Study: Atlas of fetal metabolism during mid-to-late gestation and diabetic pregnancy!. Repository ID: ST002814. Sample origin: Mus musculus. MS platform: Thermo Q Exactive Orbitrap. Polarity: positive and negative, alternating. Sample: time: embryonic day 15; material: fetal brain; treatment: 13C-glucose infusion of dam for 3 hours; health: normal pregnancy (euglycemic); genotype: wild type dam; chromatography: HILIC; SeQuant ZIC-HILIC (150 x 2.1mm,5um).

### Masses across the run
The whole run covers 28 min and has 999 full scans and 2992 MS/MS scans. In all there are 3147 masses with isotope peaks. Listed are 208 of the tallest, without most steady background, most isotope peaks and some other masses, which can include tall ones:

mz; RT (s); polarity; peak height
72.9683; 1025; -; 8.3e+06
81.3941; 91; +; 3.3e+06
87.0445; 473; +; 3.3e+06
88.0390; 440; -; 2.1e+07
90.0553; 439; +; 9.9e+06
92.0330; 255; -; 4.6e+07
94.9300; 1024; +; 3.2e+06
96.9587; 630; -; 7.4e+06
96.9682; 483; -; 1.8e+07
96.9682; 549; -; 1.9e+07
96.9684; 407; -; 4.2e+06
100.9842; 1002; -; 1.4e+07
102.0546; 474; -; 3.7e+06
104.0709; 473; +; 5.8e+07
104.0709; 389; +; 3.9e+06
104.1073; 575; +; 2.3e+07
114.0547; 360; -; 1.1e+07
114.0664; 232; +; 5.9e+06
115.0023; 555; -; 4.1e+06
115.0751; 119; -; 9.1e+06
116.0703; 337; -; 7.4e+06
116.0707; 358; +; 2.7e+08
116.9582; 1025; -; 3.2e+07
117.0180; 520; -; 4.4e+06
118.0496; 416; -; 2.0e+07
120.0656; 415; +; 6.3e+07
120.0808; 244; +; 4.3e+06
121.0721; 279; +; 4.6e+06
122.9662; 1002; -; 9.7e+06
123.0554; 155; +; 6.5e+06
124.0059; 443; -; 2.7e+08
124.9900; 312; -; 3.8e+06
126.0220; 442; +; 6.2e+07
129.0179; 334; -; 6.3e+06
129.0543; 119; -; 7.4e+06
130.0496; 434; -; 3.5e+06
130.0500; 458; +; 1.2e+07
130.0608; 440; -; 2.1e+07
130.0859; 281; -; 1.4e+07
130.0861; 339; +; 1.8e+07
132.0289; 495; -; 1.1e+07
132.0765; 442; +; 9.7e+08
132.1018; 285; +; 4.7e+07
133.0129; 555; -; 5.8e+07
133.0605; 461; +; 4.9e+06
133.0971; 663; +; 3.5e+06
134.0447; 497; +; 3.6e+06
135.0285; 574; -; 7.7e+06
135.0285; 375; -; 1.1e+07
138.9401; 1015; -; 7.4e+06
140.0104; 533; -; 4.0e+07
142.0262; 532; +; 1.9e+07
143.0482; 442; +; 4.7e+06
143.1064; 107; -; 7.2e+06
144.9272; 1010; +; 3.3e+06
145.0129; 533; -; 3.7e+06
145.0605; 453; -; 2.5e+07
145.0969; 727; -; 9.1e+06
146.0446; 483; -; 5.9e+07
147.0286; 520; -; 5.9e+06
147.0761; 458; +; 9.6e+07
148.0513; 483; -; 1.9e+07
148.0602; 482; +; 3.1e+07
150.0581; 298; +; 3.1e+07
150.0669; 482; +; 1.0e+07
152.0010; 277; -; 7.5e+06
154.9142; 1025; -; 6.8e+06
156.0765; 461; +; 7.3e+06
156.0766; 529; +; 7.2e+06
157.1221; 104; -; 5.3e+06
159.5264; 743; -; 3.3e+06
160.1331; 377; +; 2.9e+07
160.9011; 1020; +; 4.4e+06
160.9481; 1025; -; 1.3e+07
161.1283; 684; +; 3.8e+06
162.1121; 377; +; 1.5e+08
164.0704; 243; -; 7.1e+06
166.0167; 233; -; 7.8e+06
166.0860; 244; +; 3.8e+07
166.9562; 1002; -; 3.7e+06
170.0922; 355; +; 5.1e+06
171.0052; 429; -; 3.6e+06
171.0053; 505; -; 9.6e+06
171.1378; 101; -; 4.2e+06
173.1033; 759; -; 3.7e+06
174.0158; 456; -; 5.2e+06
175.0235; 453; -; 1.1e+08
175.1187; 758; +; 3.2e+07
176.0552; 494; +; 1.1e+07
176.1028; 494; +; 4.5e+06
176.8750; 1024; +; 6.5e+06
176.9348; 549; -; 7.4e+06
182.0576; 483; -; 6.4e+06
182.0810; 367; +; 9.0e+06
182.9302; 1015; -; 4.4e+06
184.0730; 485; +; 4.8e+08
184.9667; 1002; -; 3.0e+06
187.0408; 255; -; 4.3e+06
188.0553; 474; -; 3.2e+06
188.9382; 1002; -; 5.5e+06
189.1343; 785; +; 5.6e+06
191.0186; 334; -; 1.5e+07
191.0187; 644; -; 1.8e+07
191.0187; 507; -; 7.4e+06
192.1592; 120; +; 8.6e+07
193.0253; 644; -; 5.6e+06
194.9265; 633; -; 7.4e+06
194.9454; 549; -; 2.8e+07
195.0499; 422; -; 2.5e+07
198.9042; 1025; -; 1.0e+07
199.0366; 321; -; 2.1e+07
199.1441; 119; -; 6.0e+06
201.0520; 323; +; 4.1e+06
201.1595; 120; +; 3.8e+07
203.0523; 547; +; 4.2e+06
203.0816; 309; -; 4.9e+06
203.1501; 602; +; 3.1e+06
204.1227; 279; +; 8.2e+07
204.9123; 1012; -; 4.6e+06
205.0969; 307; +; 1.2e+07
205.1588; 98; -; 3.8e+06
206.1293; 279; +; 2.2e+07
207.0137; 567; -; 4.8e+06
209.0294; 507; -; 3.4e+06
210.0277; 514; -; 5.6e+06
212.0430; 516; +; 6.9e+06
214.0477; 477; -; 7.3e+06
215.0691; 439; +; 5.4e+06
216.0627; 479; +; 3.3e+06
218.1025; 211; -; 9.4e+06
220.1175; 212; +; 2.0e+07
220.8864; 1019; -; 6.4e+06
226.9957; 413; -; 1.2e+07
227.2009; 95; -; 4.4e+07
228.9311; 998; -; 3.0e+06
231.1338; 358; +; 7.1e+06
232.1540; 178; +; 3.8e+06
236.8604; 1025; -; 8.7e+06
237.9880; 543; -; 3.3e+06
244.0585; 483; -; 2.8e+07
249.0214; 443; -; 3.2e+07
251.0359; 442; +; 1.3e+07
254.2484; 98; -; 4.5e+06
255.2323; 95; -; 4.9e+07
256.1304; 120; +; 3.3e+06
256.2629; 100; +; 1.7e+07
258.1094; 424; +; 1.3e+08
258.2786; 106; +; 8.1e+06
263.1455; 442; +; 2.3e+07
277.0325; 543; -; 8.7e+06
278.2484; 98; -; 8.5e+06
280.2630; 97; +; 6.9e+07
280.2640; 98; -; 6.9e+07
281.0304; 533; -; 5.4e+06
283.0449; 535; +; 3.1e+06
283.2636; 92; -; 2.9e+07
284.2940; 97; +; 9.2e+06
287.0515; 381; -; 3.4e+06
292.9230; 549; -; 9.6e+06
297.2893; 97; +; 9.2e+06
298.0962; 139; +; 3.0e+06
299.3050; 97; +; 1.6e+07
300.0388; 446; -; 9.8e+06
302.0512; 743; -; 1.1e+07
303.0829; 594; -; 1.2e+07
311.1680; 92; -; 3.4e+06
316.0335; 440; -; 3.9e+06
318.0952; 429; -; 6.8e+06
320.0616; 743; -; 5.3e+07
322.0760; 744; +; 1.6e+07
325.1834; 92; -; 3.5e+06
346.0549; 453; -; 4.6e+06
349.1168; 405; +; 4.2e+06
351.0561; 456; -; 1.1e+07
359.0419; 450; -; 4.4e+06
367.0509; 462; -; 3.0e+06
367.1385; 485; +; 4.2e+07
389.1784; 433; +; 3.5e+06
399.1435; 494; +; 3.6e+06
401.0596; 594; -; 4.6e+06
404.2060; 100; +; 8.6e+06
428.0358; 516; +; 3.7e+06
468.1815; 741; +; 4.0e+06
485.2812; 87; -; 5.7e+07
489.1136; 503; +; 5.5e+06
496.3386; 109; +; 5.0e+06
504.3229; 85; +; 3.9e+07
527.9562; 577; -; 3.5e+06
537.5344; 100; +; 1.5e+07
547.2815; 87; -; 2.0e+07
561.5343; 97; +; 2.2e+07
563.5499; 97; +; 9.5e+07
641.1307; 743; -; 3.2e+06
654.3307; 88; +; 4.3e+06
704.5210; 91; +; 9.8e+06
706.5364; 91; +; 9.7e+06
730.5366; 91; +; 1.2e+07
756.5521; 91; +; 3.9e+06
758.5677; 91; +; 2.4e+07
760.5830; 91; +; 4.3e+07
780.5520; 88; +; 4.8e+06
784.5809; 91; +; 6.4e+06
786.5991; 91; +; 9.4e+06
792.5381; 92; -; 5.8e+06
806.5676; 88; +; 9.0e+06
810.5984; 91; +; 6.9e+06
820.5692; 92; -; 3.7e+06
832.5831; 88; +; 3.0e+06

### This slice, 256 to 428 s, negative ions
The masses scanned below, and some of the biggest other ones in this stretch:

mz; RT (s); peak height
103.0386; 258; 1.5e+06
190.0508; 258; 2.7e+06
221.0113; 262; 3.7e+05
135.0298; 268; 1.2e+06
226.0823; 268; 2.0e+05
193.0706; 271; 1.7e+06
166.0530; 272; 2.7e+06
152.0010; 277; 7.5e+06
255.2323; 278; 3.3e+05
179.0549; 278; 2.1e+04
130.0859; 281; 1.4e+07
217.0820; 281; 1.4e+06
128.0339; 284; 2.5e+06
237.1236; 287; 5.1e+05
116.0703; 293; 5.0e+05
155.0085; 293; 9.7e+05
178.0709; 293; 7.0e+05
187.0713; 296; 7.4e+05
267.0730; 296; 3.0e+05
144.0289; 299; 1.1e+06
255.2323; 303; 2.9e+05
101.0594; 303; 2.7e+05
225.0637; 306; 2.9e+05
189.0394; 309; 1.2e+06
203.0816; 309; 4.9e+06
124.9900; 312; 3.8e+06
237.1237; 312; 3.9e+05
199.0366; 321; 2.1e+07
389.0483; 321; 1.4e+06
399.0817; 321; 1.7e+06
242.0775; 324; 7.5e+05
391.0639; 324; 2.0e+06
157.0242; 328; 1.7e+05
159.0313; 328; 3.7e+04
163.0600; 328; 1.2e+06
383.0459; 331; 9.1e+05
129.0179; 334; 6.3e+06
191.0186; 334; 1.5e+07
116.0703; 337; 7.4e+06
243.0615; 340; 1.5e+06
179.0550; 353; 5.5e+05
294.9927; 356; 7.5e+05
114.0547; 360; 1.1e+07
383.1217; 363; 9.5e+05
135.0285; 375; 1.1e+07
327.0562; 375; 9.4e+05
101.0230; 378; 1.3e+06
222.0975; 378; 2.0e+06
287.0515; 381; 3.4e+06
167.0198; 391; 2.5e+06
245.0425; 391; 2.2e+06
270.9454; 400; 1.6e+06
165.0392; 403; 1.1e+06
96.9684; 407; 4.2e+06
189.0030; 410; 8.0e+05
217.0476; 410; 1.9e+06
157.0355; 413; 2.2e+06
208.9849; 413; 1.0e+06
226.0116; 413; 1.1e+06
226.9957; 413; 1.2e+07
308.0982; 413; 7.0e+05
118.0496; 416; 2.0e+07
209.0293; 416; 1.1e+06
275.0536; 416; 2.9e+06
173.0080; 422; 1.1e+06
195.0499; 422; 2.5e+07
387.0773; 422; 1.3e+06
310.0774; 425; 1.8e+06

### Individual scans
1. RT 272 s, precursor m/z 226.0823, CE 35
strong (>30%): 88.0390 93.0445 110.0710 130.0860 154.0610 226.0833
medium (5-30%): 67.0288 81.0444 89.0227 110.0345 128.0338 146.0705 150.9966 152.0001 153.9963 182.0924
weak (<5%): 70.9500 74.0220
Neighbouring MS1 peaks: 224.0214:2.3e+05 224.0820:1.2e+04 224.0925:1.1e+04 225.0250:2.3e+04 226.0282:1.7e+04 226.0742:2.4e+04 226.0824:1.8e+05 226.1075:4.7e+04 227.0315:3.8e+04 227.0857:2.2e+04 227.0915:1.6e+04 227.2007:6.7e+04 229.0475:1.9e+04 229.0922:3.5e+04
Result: Ion C9H12N3O4-, likely [M-H]- of C9H13N3O4; structure open.

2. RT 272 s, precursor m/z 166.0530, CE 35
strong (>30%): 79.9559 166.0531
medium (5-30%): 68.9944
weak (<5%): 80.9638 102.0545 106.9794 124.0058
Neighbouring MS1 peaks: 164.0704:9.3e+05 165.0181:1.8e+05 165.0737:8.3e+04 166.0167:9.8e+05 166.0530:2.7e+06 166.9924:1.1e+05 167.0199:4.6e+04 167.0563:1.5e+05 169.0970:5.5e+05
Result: Likely inorganic or metal-containing ion. This scan alone may not settle the call. Confidence 0.78.

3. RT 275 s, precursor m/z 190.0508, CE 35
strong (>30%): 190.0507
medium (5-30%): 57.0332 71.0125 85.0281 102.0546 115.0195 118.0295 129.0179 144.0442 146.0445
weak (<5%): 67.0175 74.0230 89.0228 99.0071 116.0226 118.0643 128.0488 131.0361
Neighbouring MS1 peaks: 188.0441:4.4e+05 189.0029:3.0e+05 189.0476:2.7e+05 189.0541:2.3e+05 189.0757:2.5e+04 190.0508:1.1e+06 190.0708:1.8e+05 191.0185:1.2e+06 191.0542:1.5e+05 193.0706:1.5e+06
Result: Ion formula probably C10H8NO3-.

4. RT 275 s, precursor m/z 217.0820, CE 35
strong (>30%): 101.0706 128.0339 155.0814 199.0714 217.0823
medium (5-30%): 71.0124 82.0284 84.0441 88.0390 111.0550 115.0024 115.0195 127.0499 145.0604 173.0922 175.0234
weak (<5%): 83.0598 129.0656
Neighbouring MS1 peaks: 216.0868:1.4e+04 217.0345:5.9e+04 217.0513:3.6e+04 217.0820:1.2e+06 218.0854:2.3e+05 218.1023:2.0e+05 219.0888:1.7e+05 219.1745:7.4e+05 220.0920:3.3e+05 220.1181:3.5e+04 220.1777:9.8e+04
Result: Ion formula probably C8H13N2O5-. The call may need more than this one scan.

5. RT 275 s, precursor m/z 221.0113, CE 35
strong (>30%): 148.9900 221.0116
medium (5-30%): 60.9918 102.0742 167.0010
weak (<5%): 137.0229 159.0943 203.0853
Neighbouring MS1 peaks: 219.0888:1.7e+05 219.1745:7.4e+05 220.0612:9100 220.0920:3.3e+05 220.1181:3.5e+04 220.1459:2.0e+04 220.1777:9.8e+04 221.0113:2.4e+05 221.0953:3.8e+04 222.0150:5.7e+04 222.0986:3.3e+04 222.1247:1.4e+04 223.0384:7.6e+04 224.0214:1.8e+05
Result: Likely metal adduct ion. Confidence 0.58.

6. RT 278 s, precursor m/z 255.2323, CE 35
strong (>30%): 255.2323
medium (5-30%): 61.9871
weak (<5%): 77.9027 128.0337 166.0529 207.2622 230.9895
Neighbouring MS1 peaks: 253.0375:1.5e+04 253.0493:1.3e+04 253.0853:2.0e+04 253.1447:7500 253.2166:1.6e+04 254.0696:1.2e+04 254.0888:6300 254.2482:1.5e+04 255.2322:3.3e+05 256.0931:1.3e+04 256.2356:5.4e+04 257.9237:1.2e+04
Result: Ion formula probably C16H31O2-.

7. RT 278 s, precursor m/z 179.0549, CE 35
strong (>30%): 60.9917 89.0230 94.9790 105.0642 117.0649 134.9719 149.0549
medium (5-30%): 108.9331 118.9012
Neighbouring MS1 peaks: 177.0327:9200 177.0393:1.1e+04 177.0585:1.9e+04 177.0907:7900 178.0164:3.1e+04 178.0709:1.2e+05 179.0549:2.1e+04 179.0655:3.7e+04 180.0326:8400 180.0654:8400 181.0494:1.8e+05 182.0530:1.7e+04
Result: Ion formula probably C6H11O6-. Another ion of the same compound would help confirm this. Some main peaks are unassigned, so the spectrum may be mixed. The spectrum may be mixed.

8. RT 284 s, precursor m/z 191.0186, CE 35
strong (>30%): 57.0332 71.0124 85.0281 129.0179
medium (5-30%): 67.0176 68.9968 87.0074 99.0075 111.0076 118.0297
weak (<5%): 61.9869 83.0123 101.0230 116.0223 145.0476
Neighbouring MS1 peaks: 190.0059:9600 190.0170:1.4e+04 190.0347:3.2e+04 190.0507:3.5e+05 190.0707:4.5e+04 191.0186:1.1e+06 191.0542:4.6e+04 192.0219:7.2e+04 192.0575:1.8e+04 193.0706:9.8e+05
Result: Composition C6H7O7-; not identified further.

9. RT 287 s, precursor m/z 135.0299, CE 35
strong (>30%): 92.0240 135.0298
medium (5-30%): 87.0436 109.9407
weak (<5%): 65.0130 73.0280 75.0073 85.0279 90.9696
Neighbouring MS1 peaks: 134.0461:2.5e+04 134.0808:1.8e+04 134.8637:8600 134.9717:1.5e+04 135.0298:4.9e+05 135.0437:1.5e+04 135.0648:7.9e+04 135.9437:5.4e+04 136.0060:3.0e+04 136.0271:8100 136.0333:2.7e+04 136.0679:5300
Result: Ion formula probably C4H7O5-. Another ion of the same compound would help confirm this.

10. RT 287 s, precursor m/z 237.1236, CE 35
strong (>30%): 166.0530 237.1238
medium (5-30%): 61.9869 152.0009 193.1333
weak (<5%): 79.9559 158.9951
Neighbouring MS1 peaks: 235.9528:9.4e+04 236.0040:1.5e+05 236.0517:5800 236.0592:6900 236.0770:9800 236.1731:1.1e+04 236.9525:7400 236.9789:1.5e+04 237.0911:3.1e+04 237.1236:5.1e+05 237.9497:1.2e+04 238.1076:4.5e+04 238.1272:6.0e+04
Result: Ion formula probably C12H17N2O3-. This scan alone may not settle the call.

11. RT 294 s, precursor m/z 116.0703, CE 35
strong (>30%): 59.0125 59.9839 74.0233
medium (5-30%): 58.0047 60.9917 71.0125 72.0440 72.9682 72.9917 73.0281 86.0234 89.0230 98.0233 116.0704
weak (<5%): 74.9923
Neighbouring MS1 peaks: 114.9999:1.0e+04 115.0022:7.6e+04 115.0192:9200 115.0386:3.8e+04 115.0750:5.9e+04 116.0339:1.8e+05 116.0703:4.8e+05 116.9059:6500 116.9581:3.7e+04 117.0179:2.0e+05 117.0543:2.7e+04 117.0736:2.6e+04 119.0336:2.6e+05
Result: Losses from the precursor: C3H6 to 74.0233, C2H7N to 71.0125.

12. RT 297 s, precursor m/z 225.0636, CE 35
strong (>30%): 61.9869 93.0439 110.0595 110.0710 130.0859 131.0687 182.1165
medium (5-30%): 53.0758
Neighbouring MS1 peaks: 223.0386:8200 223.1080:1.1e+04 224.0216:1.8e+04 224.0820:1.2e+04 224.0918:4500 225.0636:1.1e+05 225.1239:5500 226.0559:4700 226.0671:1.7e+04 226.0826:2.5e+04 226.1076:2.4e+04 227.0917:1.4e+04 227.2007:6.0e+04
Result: Composition C11H10N2NaO2-; not identified further. Another ion of the same compound would help confirm this. Some main peaks are unassigned, so the spectrum may be mixed.

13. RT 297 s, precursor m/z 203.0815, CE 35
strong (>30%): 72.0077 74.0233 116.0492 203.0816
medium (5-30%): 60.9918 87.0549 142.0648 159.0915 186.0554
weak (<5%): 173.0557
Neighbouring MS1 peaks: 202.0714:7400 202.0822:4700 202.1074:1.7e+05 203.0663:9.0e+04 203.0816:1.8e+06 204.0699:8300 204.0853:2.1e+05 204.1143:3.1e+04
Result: Ion formula probably C11H11N2O2-. The call may need more than this one scan.

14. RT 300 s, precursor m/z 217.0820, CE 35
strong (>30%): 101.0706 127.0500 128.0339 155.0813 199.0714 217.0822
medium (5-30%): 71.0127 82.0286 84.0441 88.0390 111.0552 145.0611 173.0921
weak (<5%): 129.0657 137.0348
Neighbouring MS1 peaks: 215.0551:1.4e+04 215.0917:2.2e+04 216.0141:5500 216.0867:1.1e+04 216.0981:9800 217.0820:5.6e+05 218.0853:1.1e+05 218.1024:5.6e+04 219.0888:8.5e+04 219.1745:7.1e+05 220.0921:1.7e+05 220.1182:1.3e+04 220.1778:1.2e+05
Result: Losses from the precursor: H2O to 199.0714, CO2 to 173.0921, C5H7NO3 to 88.0390. Fragments with one fitting formula: 145.0611 C5H9N2O3-.

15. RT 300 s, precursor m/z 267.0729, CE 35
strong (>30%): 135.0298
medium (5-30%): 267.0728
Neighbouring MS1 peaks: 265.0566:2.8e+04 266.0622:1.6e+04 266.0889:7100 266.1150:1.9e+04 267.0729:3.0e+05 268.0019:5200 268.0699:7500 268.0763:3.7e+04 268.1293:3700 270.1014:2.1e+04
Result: Likely Inosine, O=c1nc[nH]c2c1ncn2C1OC(CO)C(O)C1O (C10H12N4O5, [M-H]-). Confidence 0.74.
Fragment ions: m/z 135.0298 C4H7O5- loss of C6H4N4; m/z 267.0728 C10H11N4O5- precursor
Candidates for C10H12N4O5 [M-H]-, with the chance of each: Inosine, O=c1nc[nH]c2c1ncn2C1OC(CO)C(O)C1O, p=0.74; Allopurinol riboside, OCC1OC(n2ncc3c(O)ncnc32)C(O)C1O, p=0.06; other, p=0.20

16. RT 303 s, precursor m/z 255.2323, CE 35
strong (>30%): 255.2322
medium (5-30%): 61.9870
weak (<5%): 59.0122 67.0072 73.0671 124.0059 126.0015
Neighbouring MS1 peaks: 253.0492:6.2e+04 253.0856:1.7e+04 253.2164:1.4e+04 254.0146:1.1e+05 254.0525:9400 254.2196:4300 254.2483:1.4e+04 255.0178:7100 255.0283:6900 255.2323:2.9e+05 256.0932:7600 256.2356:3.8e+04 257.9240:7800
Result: Ion formula probably C16H31O2-.

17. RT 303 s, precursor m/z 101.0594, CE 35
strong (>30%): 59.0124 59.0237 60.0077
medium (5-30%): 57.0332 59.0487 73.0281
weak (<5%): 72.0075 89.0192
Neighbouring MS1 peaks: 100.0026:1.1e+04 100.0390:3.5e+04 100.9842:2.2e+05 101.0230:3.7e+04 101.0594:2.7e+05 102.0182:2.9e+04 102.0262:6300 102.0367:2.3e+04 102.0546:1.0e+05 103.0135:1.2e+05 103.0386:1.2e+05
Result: Losses from the precursor: C2H4 to 73.0281, C3H6 to 59.0124.

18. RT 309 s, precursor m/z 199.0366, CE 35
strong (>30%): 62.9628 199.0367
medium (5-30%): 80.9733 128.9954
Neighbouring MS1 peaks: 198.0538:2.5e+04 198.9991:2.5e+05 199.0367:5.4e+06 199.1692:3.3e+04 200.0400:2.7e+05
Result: Ion formula probably C5H12O6P-.

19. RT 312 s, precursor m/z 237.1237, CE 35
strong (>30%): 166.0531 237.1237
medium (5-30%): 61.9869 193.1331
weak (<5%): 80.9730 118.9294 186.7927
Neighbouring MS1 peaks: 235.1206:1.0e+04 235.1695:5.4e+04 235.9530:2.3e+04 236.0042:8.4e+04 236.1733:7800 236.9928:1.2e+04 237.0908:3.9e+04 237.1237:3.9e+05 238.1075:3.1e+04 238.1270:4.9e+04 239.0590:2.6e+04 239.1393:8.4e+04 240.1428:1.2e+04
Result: Ion formula probably C12H17N2O3-. This scan alone may not settle the call.

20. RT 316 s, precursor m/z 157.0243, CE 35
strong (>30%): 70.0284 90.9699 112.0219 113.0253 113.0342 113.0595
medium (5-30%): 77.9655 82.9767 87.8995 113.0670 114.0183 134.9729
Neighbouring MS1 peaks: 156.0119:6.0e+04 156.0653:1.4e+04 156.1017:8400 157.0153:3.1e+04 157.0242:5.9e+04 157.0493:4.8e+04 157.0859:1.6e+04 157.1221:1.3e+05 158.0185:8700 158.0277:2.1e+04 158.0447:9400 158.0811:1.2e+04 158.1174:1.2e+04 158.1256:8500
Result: Losses from the precursor: CO2 to 113.0342. The spectrum may be mixed.

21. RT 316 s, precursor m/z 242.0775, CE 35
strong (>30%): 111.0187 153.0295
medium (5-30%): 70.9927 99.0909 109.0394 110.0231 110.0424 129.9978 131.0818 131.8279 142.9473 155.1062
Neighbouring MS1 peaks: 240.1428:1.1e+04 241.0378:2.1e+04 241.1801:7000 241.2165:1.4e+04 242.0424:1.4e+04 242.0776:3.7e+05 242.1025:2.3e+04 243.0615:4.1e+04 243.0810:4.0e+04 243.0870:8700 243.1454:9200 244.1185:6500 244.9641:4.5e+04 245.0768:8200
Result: Ion C9H12N3O5-, likely [M-H]- of C9H13N3O5; structure open.

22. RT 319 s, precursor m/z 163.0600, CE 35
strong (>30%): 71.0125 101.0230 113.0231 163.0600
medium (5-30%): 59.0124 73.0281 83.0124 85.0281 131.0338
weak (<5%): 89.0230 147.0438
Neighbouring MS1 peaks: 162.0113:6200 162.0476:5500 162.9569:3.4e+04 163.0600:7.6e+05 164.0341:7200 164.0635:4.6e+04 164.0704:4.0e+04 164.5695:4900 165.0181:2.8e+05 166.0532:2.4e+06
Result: Composition C6H11O5-; not identified further.

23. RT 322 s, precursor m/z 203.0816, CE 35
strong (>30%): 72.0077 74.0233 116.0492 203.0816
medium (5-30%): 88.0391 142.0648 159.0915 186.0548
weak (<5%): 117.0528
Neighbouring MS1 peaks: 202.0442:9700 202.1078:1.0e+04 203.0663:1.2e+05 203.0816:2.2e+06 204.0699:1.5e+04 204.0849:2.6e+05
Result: Ion formula probably C11H11N2O2-. The call may need more than this one scan.

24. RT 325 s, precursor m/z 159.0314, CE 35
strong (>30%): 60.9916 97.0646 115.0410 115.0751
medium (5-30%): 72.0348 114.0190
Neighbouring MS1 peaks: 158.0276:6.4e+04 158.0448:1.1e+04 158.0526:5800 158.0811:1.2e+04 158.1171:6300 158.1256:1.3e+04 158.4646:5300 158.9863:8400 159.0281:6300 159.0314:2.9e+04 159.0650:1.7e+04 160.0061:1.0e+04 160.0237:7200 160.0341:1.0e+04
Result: Losses from the precursor: CO2 to 115.0410. The spectrum may be mixed.

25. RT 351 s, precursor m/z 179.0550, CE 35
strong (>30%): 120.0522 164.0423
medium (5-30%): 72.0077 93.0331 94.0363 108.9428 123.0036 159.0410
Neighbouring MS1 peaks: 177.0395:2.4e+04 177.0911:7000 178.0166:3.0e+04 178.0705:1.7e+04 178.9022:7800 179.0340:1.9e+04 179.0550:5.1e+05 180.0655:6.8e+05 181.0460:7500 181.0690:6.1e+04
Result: Composition C6H11O6-; not identified further. This scan alone may not settle the call. Some main peaks are unassigned, so the spectrum may be mixed.

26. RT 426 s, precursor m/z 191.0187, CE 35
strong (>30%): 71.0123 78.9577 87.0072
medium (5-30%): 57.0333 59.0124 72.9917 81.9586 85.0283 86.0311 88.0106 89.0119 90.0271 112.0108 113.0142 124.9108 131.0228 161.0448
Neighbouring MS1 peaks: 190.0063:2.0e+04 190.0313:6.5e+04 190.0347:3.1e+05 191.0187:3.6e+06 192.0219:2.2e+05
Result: Ion formula probably C6H7O7-. Some main peaks are unassigned, so the spectrum may be mixed.

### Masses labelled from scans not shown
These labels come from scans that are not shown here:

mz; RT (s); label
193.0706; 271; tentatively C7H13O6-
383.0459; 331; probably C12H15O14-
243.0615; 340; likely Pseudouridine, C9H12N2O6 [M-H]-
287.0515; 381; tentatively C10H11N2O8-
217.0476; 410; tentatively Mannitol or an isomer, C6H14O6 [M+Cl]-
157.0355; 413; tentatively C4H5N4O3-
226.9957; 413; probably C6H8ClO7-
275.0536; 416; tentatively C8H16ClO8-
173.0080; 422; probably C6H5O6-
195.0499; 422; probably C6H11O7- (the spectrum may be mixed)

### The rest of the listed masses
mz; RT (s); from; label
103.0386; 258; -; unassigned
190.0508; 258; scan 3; tentatively C10H8NO3-
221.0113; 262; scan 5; probably a metal adduct ion
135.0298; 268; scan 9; tentatively C4H7O5-
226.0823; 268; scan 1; probably C9H13N3O4 [M-H]-
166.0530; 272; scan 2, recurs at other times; probably an inorganic or metal-containing ion (perhaps background, or a peak's tail)
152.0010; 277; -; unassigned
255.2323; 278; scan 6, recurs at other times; tentatively C16H31O2- (perhaps background, or a peak's tail)
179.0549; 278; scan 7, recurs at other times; tentatively C6H11O6- (the spectrum may be mixed) (perhaps background, or a peak's tail)
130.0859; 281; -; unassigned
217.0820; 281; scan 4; tentatively C8H13N2O5-
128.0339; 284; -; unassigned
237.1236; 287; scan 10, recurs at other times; tentatively C12H17N2O3- (perhaps background, or a peak's tail)
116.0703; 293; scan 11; unassigned
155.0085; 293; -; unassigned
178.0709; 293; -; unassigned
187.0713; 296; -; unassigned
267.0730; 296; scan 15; likely Inosine, C10H12N4O5 [M-H]-
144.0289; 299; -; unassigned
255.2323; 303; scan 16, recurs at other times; tentatively C16H31O2- (perhaps background, or a peak's tail)
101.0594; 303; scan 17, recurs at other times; unassigned (perhaps background, or a peak's tail)
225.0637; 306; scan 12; probably C11H10N2NaO2- (the spectrum may be mixed)
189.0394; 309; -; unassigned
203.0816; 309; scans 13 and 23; tentatively C11H11N2O2-
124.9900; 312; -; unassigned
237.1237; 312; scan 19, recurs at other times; tentatively C12H17N2O3- (perhaps background, or a peak's tail)
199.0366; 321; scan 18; tentatively C5H12O6P-
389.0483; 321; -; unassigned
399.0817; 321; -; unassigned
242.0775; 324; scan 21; probably C9H13N3O5 [M-H]-
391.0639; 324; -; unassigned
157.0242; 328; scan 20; unassigned
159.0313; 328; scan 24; unassigned
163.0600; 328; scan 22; probably C6H11O5-
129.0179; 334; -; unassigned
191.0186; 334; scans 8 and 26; probably C6H7O7-
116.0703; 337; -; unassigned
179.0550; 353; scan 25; probably C6H11O6- (the spectrum may be mixed)
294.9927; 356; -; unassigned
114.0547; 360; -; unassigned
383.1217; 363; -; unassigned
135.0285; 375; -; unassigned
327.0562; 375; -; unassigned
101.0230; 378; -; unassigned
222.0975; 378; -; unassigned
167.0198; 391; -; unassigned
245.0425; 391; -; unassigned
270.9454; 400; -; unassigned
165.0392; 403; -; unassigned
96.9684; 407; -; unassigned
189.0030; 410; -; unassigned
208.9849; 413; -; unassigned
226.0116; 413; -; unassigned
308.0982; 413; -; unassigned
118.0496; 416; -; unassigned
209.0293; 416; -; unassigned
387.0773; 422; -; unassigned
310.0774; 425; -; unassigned